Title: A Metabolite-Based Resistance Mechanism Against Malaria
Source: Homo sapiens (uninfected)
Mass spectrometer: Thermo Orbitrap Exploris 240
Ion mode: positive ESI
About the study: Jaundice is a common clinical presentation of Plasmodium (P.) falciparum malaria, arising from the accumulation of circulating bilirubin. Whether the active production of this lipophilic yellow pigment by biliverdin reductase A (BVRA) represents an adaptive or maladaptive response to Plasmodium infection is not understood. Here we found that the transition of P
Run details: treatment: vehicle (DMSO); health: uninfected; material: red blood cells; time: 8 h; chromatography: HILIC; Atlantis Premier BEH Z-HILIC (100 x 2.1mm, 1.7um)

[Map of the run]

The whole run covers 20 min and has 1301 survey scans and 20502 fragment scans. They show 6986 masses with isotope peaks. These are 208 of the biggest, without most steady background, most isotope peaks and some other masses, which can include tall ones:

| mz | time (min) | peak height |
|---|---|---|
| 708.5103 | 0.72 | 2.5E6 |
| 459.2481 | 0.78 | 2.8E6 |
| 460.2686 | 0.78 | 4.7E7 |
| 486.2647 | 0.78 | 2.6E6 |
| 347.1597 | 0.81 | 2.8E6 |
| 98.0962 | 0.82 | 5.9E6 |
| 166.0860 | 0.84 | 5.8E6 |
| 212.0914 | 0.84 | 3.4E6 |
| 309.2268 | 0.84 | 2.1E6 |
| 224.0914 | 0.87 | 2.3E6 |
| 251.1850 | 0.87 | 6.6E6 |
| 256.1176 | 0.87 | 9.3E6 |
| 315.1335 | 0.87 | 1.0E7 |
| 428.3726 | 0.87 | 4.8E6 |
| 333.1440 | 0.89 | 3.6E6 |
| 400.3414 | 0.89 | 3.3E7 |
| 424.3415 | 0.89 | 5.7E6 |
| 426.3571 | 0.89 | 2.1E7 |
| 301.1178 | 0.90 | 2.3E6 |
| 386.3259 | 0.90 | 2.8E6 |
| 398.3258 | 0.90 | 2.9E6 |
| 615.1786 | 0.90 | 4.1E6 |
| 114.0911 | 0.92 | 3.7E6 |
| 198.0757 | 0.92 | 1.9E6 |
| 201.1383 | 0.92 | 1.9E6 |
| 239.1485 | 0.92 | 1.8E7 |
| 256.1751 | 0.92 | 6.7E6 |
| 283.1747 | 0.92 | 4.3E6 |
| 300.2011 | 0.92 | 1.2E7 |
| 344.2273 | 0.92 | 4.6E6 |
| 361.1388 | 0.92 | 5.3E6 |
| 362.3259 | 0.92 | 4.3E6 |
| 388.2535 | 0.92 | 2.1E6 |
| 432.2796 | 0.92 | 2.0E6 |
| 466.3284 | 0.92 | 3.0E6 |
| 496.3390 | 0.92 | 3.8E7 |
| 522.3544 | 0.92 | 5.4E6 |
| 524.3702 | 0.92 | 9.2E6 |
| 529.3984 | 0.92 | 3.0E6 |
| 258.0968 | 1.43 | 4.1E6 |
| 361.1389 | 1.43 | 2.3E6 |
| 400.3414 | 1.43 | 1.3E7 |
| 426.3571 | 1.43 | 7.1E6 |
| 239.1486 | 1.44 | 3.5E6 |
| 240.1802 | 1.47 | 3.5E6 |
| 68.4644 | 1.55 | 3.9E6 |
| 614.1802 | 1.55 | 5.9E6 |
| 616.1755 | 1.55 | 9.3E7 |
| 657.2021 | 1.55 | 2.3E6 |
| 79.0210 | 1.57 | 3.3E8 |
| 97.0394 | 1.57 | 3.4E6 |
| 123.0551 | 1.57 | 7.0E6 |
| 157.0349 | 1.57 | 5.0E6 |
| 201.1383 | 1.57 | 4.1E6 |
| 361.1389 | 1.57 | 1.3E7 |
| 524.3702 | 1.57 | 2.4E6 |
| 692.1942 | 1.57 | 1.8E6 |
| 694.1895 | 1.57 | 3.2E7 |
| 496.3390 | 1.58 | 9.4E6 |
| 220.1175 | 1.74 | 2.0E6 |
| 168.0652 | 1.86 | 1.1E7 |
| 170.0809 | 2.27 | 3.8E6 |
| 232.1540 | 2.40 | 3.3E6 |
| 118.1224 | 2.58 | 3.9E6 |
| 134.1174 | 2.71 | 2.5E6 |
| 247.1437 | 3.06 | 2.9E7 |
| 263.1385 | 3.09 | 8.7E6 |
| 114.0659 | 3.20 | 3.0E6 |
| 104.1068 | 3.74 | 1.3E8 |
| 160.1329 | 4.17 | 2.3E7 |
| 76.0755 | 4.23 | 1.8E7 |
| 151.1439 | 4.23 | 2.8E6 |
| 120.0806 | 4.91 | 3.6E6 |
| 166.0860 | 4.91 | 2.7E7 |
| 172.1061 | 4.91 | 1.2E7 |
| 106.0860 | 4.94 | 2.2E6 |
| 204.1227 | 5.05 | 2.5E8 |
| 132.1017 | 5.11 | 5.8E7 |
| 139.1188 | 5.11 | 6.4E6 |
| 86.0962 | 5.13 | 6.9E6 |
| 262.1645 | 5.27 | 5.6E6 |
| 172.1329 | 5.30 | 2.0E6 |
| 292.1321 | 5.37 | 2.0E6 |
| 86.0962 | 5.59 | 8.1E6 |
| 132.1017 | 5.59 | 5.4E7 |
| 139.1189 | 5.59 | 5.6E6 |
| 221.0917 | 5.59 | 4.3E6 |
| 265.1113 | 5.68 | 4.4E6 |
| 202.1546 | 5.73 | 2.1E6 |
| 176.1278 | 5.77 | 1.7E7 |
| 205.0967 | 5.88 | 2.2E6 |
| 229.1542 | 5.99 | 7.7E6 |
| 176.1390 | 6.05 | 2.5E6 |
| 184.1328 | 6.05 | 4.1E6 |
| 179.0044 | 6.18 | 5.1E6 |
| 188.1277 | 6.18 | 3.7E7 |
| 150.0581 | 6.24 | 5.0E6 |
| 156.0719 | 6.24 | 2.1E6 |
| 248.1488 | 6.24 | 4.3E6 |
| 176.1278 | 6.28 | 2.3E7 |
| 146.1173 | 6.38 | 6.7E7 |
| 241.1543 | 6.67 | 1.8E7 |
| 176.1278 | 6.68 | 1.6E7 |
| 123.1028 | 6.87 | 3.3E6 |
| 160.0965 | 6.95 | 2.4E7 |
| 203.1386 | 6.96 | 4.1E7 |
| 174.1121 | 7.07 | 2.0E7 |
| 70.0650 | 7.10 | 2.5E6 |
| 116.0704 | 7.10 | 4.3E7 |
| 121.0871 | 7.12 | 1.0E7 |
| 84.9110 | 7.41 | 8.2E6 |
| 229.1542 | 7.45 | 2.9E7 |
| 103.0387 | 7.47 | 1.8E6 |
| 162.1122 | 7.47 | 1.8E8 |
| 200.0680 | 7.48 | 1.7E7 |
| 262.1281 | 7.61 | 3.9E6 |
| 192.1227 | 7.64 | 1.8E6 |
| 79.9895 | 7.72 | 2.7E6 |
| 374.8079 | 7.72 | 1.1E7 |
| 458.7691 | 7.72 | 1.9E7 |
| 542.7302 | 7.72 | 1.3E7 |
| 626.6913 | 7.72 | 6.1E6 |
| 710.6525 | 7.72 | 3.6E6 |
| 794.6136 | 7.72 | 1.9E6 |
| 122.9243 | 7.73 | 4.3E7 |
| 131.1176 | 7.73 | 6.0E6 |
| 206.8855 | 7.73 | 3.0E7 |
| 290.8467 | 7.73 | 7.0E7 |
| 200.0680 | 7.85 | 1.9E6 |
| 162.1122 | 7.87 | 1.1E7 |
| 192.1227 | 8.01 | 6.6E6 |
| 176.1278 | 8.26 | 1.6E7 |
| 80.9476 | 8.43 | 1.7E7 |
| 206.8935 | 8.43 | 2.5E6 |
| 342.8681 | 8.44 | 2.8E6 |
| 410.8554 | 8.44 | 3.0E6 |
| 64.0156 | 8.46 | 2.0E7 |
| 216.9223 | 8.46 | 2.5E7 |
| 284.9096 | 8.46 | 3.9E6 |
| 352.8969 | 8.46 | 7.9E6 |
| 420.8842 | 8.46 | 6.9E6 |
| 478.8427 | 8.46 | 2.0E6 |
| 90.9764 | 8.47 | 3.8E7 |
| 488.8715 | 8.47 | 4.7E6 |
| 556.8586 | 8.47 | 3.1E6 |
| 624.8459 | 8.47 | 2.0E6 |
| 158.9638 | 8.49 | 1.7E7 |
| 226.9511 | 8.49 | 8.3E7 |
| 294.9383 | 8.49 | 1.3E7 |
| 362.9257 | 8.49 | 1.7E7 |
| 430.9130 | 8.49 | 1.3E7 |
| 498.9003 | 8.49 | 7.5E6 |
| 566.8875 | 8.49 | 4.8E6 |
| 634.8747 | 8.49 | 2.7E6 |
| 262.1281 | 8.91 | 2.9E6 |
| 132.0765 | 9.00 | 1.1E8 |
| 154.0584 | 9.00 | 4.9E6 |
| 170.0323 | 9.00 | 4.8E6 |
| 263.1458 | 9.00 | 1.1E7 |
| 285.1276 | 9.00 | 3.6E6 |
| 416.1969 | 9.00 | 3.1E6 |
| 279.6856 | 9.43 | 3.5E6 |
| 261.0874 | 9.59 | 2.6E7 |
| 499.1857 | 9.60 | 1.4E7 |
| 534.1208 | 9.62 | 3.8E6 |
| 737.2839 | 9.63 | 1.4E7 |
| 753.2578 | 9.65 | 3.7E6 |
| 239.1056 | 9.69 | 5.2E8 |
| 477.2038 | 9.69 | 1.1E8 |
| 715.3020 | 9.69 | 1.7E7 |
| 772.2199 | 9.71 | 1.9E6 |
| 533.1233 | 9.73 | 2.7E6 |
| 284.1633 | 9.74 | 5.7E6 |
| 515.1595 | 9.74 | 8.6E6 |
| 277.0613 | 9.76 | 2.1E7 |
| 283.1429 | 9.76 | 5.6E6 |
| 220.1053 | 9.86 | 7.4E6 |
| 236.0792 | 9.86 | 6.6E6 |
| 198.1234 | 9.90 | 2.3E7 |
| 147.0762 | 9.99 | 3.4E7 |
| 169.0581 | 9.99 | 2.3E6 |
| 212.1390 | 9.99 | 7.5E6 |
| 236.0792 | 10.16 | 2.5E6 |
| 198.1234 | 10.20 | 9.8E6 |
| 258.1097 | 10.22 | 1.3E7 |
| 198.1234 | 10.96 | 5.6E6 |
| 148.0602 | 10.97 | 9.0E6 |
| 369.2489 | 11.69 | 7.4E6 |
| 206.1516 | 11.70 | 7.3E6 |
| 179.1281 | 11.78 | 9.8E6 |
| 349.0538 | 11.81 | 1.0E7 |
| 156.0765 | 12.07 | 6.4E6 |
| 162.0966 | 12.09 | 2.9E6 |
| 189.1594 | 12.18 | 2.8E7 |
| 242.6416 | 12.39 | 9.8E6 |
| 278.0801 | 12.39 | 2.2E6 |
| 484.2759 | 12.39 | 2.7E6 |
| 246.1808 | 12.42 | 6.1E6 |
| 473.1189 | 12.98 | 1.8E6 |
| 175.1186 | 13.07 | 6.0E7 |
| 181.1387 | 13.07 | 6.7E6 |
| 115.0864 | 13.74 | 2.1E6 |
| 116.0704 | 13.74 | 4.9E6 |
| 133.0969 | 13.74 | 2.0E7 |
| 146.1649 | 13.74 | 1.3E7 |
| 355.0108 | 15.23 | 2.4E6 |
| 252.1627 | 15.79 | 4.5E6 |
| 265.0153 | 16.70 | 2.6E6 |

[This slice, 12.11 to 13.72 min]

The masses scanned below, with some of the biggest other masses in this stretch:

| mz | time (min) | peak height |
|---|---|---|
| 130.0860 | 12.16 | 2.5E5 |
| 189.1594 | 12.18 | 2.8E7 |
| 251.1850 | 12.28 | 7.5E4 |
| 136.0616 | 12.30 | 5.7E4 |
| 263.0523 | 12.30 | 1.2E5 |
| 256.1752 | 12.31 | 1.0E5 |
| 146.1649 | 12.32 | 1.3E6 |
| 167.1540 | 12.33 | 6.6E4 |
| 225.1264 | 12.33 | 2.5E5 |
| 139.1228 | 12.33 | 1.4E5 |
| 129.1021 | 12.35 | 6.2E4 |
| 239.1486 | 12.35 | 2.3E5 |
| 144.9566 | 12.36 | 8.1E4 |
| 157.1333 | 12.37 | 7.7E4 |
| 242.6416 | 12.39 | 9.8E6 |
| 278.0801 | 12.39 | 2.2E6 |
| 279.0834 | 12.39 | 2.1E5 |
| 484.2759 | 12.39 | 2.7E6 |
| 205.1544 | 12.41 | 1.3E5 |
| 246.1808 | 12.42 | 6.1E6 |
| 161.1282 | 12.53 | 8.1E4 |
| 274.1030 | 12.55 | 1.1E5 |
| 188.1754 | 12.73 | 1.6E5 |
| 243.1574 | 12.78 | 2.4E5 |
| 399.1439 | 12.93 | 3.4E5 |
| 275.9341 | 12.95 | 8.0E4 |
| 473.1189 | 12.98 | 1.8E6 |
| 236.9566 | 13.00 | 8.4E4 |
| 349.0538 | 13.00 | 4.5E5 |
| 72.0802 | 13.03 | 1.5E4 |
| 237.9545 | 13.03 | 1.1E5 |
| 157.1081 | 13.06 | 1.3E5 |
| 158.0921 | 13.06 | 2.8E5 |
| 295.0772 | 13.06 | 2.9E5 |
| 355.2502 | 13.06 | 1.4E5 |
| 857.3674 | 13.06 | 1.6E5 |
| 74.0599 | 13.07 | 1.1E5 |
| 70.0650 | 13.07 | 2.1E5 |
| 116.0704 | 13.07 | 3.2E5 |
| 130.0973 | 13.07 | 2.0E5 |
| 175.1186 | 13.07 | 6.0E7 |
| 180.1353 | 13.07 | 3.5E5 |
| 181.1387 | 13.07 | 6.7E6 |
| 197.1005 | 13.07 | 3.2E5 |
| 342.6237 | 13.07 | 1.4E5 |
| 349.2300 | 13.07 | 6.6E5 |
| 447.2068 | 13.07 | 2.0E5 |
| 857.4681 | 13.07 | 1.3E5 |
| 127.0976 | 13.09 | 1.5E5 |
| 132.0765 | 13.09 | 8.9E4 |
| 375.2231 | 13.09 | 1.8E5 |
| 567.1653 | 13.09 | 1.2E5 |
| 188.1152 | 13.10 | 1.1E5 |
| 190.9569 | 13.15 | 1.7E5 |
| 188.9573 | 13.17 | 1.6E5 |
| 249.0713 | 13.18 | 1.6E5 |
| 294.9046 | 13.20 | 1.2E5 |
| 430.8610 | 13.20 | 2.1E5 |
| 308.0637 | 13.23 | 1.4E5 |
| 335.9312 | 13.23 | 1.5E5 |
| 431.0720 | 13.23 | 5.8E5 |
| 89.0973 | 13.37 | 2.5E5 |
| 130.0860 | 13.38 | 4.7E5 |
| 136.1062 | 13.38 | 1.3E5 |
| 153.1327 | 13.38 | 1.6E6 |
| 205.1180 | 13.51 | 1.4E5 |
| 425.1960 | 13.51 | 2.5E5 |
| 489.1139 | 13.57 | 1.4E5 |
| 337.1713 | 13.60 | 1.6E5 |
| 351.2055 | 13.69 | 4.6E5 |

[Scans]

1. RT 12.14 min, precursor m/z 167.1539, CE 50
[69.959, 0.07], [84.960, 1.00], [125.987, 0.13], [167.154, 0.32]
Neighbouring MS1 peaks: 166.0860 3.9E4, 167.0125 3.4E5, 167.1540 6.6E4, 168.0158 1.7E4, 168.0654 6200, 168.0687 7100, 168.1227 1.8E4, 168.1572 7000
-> Tentative composition C10H19N2+. Much of the strong signal is not assigned to this ion. The spectrum may be mixed.

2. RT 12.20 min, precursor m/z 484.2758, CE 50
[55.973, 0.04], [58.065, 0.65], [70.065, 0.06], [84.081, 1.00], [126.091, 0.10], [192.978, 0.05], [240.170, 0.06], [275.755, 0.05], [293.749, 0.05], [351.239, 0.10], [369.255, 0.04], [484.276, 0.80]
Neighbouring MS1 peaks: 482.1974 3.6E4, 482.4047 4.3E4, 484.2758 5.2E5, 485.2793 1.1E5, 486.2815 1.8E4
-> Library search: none. No confident formula.

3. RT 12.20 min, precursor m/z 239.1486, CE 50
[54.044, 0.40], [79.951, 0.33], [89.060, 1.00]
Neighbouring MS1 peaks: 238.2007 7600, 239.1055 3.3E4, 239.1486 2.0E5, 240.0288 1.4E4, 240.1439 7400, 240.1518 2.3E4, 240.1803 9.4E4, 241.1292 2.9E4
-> Tentatively pentaethylene glycol, OCCOCCOCCOCCOCCO (C10H22O6, [M+H]+). Estimated probability 0.52.
Ranked candidates for C10H22O6 [M+H]+:
0.52 pentaethylene glycol, OCCOCCOCCOCCOCCO
0.48 something else
Fragment ions:
89.060: C4H9O2+

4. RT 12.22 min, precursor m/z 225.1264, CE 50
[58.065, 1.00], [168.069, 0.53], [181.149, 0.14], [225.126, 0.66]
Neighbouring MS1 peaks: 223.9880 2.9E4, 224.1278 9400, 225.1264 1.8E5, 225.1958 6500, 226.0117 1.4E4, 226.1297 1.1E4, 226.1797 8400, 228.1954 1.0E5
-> Ion C8H21N2O3S+, likely [M+H]+ of C8H20N2O3S; structure open. Estimated probability 0.75.
Fragment ions:
225.126: C8H21N2O3S+ (precursor)
168.069: C5H14NO3S+
58.065: C3H8N+

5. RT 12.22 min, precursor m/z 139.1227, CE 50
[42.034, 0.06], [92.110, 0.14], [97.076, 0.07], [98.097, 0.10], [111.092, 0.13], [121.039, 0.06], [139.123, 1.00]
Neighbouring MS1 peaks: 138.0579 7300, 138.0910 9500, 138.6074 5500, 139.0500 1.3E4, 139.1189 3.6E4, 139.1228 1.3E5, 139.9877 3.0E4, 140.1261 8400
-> The ion is C8H15N2+. Estimated probability 1.00.
Fragment ions:
139.123: C8H15N2+ (precursor)
111.092: C6H11N2+
98.097: C6H12N+
97.076: C5H9N2+
42.034: C2H4N+

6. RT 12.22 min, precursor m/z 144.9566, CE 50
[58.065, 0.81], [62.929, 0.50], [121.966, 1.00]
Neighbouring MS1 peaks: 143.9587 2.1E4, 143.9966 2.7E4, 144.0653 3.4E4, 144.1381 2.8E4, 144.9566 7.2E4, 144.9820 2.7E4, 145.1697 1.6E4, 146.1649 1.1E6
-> Likely inorganic or metal-containing ion. Estimated probability 0.80.

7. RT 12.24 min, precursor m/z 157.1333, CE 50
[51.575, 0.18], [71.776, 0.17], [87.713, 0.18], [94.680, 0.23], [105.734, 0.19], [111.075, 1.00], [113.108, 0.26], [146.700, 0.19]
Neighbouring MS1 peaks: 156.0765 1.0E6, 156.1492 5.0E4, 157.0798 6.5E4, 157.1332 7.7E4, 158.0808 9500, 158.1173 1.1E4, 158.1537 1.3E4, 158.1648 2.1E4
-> The ion is C8H17N2O+. This scan alone may not settle the call. Much of the strong signal is not assigned to this ion.

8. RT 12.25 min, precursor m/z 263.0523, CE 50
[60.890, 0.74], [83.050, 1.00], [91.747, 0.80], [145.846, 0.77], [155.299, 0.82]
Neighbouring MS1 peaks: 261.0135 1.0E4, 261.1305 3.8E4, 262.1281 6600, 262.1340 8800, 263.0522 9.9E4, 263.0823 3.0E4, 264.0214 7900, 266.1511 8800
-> Tentative composition C6H16O9P+. This scan alone may not settle the call. Much of the strong signal is not assigned to this ion.

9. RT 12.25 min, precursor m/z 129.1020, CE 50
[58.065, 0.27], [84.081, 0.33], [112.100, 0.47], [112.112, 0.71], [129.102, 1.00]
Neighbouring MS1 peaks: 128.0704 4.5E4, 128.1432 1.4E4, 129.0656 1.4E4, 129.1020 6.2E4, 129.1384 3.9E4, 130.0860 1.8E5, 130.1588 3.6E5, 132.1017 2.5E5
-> Ion C6H13N2O+, likely [M+H]+ of C6H12N2O; structure open. Estimated probability 0.88.
Ranked candidates for C6H12N2O [M+H]+:
0.23 1-oxido-4-aza-1-azoniabicyclo[2.2.2]octane, [O-][N+]12CCN(CC1)CC2
0.05 NC1CCCCNC1=O
0.72 something else
Fragment ions:
129.102: C6H13N2O+ (precursor)
84.081: C5H10N+
58.065: C3H8N+

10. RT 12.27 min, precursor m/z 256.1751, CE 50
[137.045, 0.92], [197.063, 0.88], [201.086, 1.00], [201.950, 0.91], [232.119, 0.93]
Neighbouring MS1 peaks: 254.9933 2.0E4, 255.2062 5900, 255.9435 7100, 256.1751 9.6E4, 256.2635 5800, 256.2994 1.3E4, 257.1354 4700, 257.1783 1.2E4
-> Tentative composition C10H26NO6+. Another ion of the same compound would help confirm this. Much of the strong signal is not assigned to this ion.

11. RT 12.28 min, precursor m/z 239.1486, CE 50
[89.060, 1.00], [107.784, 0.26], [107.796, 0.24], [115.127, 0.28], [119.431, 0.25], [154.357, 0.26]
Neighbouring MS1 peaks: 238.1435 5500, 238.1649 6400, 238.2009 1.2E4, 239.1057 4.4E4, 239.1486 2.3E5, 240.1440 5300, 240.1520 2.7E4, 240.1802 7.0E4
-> The ion is C10H23O6+. This scan alone may not settle the call.

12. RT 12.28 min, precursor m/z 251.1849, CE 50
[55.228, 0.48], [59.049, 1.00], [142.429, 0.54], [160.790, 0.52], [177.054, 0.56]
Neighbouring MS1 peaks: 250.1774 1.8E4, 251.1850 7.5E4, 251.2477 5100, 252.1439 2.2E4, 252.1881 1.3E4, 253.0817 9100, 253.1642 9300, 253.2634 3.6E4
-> The ion is C12H27O5+. This scan alone may not settle the call. Much of the strong signal is not assigned to this ion.

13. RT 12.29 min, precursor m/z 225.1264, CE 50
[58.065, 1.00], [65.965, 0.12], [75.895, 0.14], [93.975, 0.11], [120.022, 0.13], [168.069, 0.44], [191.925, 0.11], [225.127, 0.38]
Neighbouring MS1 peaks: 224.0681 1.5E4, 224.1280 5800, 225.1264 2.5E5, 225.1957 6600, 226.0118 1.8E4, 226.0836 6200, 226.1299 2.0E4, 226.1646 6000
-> Ion C8H21N2O3S+, likely [M+H]+ of C8H20N2O3S; structure open. Estimated probability 0.82.
Fragment ions:
225.127: C8H21N2O3S+ (precursor)
168.069: C5H14NO3S+
58.065: C3H8N+

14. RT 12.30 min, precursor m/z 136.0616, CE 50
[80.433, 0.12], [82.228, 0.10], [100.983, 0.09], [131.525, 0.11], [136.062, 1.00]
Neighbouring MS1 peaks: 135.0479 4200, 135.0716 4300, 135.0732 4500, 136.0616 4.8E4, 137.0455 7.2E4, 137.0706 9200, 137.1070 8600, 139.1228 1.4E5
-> The ion is C5H6N5+. This scan alone may not settle the call.

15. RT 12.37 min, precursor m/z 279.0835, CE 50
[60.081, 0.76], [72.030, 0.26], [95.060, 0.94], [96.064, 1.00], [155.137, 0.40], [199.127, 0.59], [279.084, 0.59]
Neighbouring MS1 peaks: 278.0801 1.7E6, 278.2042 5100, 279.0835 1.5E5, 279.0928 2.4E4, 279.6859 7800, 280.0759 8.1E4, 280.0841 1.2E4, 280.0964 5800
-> The ion is C9H16N3O5S+. What was isolated is the M+1 isotope of that ion.

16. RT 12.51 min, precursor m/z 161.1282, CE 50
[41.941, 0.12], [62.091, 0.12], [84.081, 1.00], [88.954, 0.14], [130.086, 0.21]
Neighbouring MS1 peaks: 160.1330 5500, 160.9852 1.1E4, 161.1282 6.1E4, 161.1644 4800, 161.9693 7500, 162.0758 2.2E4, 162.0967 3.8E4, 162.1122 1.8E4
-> The ion is C7H17N2O2+. Estimated probability 1.00.
Fragment ions:
130.086: C6H12NO2+
84.081: C5H10N+

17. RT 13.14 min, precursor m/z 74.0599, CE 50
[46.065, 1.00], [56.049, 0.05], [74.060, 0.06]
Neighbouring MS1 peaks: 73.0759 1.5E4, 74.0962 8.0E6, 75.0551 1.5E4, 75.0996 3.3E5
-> Ion C3H8NO+, likely [M+H]+ of C3H7NO; structure open. Estimated probability 0.97. The spectrum may be mixed.
Ranked candidates for C3H7NO [M+H]+:
0.33 Dimethylformamide, CN(C)C=O
0.13 N-Methylacetamide, CNC(C)=O
0.04 Aminoacetone, CC(=O)CN
0.03 Propanamide, CCC(N)=O
0.47 something else
Fragment ions:
74.060: C3H8NO+ (precursor)
56.049: C3H6N+
46.065: C2H8N+

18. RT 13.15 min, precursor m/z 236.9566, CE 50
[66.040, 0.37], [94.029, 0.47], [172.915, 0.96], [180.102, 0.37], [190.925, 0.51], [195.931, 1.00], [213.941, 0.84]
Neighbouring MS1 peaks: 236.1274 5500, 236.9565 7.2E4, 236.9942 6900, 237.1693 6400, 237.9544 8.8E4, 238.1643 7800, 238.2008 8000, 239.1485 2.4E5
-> Likely inorganic or metal-containing ion. Estimated probability 0.80.

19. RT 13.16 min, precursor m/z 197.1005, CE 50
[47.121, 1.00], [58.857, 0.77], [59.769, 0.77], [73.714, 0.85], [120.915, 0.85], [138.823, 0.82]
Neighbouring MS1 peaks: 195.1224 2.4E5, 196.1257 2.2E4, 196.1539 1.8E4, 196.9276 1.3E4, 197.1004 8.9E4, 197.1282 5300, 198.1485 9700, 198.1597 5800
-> The ion is C6H14N4NaO2+. This scan alone may not settle the call. Much of the strong signal is not assigned to this ion.

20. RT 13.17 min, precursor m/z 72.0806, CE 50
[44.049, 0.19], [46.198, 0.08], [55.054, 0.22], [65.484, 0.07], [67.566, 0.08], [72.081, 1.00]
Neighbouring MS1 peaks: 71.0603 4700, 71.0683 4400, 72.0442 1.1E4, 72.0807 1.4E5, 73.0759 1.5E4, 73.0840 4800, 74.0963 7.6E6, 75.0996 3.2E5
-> Ion C4H10N+, likely [M+H]+ of C4H9N; structure open. Estimated probability 0.88.
Ranked candidates for C4H9N [M+H]+:
0.18 Pyrrolidine, C1CCNC1
0.03 butan-1-imine, CCCC=N
0.79 something else
Fragment ions:
72.081: C4H10N+ (precursor)
55.054: C4H7+
44.049: C2H6N+

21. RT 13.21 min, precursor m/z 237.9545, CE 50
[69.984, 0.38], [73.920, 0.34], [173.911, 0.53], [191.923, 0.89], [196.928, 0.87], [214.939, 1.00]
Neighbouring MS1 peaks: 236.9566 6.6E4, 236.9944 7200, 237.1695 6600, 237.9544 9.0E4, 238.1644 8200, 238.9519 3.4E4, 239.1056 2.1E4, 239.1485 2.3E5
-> Likely inorganic or metal-containing ion. Estimated probability 0.80.

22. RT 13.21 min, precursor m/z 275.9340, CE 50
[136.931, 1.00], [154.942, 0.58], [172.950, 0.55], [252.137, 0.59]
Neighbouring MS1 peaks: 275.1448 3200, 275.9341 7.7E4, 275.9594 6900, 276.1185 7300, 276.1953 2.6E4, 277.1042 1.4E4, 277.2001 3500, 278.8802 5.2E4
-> Likely inorganic or metal-containing ion. Estimated probability 0.65.

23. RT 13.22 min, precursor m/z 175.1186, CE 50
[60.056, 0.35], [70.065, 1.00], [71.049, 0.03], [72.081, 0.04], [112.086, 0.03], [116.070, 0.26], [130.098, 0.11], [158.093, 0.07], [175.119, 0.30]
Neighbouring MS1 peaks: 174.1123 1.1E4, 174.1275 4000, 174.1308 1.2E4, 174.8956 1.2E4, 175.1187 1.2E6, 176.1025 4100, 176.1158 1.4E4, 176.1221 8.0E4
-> Comes out with scan 19, and together they fit one molecule, C6H14N4O2, as [M+Na]+ there and [M+H]+ here. Putatively Arginine (C6H14N4O2, [M+H]+): N=C(N)NCCCC(N)C(=O)O.
Fragment ions:
175.119: C6H15N4O2+ (precursor)
158.093: C6H12N3O2+
130.098: C5H12N3O+
116.070: C5H10NO2+ (*CCCC(N)C(=O)O)
112.086: C5H10N3+
72.081: C4H10N+
71.049: C4H7O+
70.065: C4H8N+

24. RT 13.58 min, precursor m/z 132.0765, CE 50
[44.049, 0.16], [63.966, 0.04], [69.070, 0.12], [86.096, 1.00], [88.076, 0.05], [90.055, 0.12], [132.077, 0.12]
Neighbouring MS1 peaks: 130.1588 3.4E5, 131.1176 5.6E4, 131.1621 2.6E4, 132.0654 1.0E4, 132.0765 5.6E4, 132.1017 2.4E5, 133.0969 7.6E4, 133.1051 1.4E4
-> The ion is C4H10N3O2+. Much of the strong signal is not assigned to this ion. The spectrum may be mixed.

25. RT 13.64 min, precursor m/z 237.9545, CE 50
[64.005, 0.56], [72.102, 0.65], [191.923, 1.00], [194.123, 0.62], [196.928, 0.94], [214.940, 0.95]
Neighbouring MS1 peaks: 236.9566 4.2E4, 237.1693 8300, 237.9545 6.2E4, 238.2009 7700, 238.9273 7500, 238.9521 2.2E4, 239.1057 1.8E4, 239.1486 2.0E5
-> Likely inorganic or metal-containing ion. This scan alone may not settle the call. Estimated probability 0.78.

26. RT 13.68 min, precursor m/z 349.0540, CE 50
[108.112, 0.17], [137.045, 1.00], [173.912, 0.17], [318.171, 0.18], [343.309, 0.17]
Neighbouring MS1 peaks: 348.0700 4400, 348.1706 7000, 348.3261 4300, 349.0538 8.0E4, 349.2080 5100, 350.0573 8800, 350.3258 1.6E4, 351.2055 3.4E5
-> Tentatively Inosine-5'-monophosphate, O=c1nc[nH]c2c1ncn2C1OC(COP(=O)(O)O)C(O)C1O or a related isomer (C10H13N4O8P, [M+H]+). Estimated probability 0.53.
Ranked candidates for C10H13N4O8P [M+H]+:
0.43 Inosine-5'-monophosphate, O=c1nc[nH]c2c1ncn2C1OC(COP(=O)(O)O)C(O)C1O
0.57 something else

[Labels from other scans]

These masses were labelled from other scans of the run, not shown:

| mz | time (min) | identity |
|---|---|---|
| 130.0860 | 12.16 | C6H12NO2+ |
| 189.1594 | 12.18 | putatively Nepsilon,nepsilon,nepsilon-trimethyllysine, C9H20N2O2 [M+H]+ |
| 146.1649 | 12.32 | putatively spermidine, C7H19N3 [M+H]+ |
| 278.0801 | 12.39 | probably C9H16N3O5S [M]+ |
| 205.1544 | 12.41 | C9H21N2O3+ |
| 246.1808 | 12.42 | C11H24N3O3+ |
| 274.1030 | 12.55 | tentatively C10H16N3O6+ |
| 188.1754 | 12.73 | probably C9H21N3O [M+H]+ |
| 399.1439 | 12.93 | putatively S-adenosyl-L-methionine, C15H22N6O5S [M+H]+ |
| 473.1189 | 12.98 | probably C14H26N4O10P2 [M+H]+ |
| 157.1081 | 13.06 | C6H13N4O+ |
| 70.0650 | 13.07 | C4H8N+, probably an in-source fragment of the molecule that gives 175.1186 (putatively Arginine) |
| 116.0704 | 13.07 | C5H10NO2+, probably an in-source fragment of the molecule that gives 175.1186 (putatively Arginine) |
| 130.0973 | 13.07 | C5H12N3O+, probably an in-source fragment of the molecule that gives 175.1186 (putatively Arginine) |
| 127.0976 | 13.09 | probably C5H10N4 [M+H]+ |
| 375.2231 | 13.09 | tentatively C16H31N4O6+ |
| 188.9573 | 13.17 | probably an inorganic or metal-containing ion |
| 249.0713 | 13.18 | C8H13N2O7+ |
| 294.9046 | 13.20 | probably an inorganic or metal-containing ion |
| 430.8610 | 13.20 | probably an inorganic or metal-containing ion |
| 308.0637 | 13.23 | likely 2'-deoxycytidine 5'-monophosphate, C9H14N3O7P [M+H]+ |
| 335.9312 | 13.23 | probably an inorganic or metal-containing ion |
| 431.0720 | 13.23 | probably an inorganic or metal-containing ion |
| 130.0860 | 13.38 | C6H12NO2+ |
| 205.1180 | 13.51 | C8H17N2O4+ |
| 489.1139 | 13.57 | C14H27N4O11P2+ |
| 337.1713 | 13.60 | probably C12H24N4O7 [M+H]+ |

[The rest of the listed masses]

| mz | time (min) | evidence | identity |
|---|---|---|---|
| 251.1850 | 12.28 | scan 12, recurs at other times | probably C12H27O5+ (the spectrum may be mixed) (perhaps background, or a peak's tail) |
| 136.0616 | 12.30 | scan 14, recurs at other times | probably C5H6N5+ (perhaps background, or a peak's tail) |
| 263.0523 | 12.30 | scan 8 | tentatively C6H16O9P+ (the spectrum may be mixed) |
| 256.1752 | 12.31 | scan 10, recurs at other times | tentatively C10H26NO6+ (the spectrum may be mixed) (perhaps background, or a peak's tail) |
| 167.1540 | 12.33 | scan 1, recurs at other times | tentatively C10H19N2+ (the spectrum may be mixed) (perhaps background, or a peak's tail) |
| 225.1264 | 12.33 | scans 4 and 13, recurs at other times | probably C8H20N2O3S [M+H]+ (perhaps background, or a peak's tail) |
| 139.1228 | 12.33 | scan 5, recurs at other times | C8H15N2+ (perhaps background, or a peak's tail) |
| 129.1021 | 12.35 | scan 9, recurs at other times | probably C6H12N2O [M+H]+ (perhaps background, or a peak's tail) |
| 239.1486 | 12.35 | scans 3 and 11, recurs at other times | tentatively pentaethylene glycol, C10H22O6 [M+H]+, usually a lab contaminant (perhaps background, or a peak's tail) |
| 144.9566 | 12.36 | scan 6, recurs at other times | probably an inorganic or metal-containing ion (perhaps background, or a peak's tail) |
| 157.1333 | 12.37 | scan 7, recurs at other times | probably C8H17N2O+ (the spectrum may be mixed) (perhaps background, or a peak's tail) |
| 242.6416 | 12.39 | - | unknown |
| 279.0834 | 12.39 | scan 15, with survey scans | probably an isotope peak of 278.0801 |
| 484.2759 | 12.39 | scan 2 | unknown |
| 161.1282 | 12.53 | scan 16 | C7H17N2O2+ |
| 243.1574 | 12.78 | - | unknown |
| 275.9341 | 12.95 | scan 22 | probably an inorganic or metal-containing ion |
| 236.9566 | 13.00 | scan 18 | probably an inorganic or metal-containing ion |
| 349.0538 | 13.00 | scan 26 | tentatively Inosine-5'-monophosphate or an isomer, C10H13N4O8P [M+H]+ |
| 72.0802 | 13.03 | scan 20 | probably C4H9N [M+H]+ |
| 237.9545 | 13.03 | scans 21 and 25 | probably an inorganic or metal-containing ion |
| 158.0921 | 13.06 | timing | probably [M+H-NH3]+ of the molecule that gives 175.1186 (putatively Arginine) |
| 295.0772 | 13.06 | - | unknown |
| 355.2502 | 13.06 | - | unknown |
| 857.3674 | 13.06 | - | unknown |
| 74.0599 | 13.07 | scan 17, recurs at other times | probably C3H7NO [M+H]+ (the spectrum may be mixed) (perhaps background, or a peak's tail) |
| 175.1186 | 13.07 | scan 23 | putatively Arginine, C6H14N4O2 [M+H]+ |
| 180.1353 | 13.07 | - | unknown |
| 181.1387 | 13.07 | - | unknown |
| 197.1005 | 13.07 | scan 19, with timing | probably [M+Na]+ of the molecule that gives 175.1186 (putatively Arginine) |
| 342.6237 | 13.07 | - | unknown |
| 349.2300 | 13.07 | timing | probably [2M+H]+ of the molecule that gives 175.1186 (putatively Arginine) |
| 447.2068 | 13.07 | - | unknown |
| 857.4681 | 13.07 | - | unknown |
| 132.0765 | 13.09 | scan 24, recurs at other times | probably C4H10N3O2+ (the spectrum may be mixed) (perhaps background, or a peak's tail) |
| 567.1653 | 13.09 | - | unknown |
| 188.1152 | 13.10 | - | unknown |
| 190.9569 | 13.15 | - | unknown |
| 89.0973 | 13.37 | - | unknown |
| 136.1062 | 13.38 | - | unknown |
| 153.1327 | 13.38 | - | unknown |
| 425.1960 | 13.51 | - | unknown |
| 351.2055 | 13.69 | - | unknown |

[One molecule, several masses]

- At 13.07 min, 7 masses probably come from one molecule, putatively Arginine (C6H14N4O2): 175.1186 [M+H]+, 197.1005 [M+Na]+, 349.2300 [2M+H]+, 158.0921 [M+H-NH3]+, 70.0650 fragment, 116.0704 fragment and 130.0973 fragment.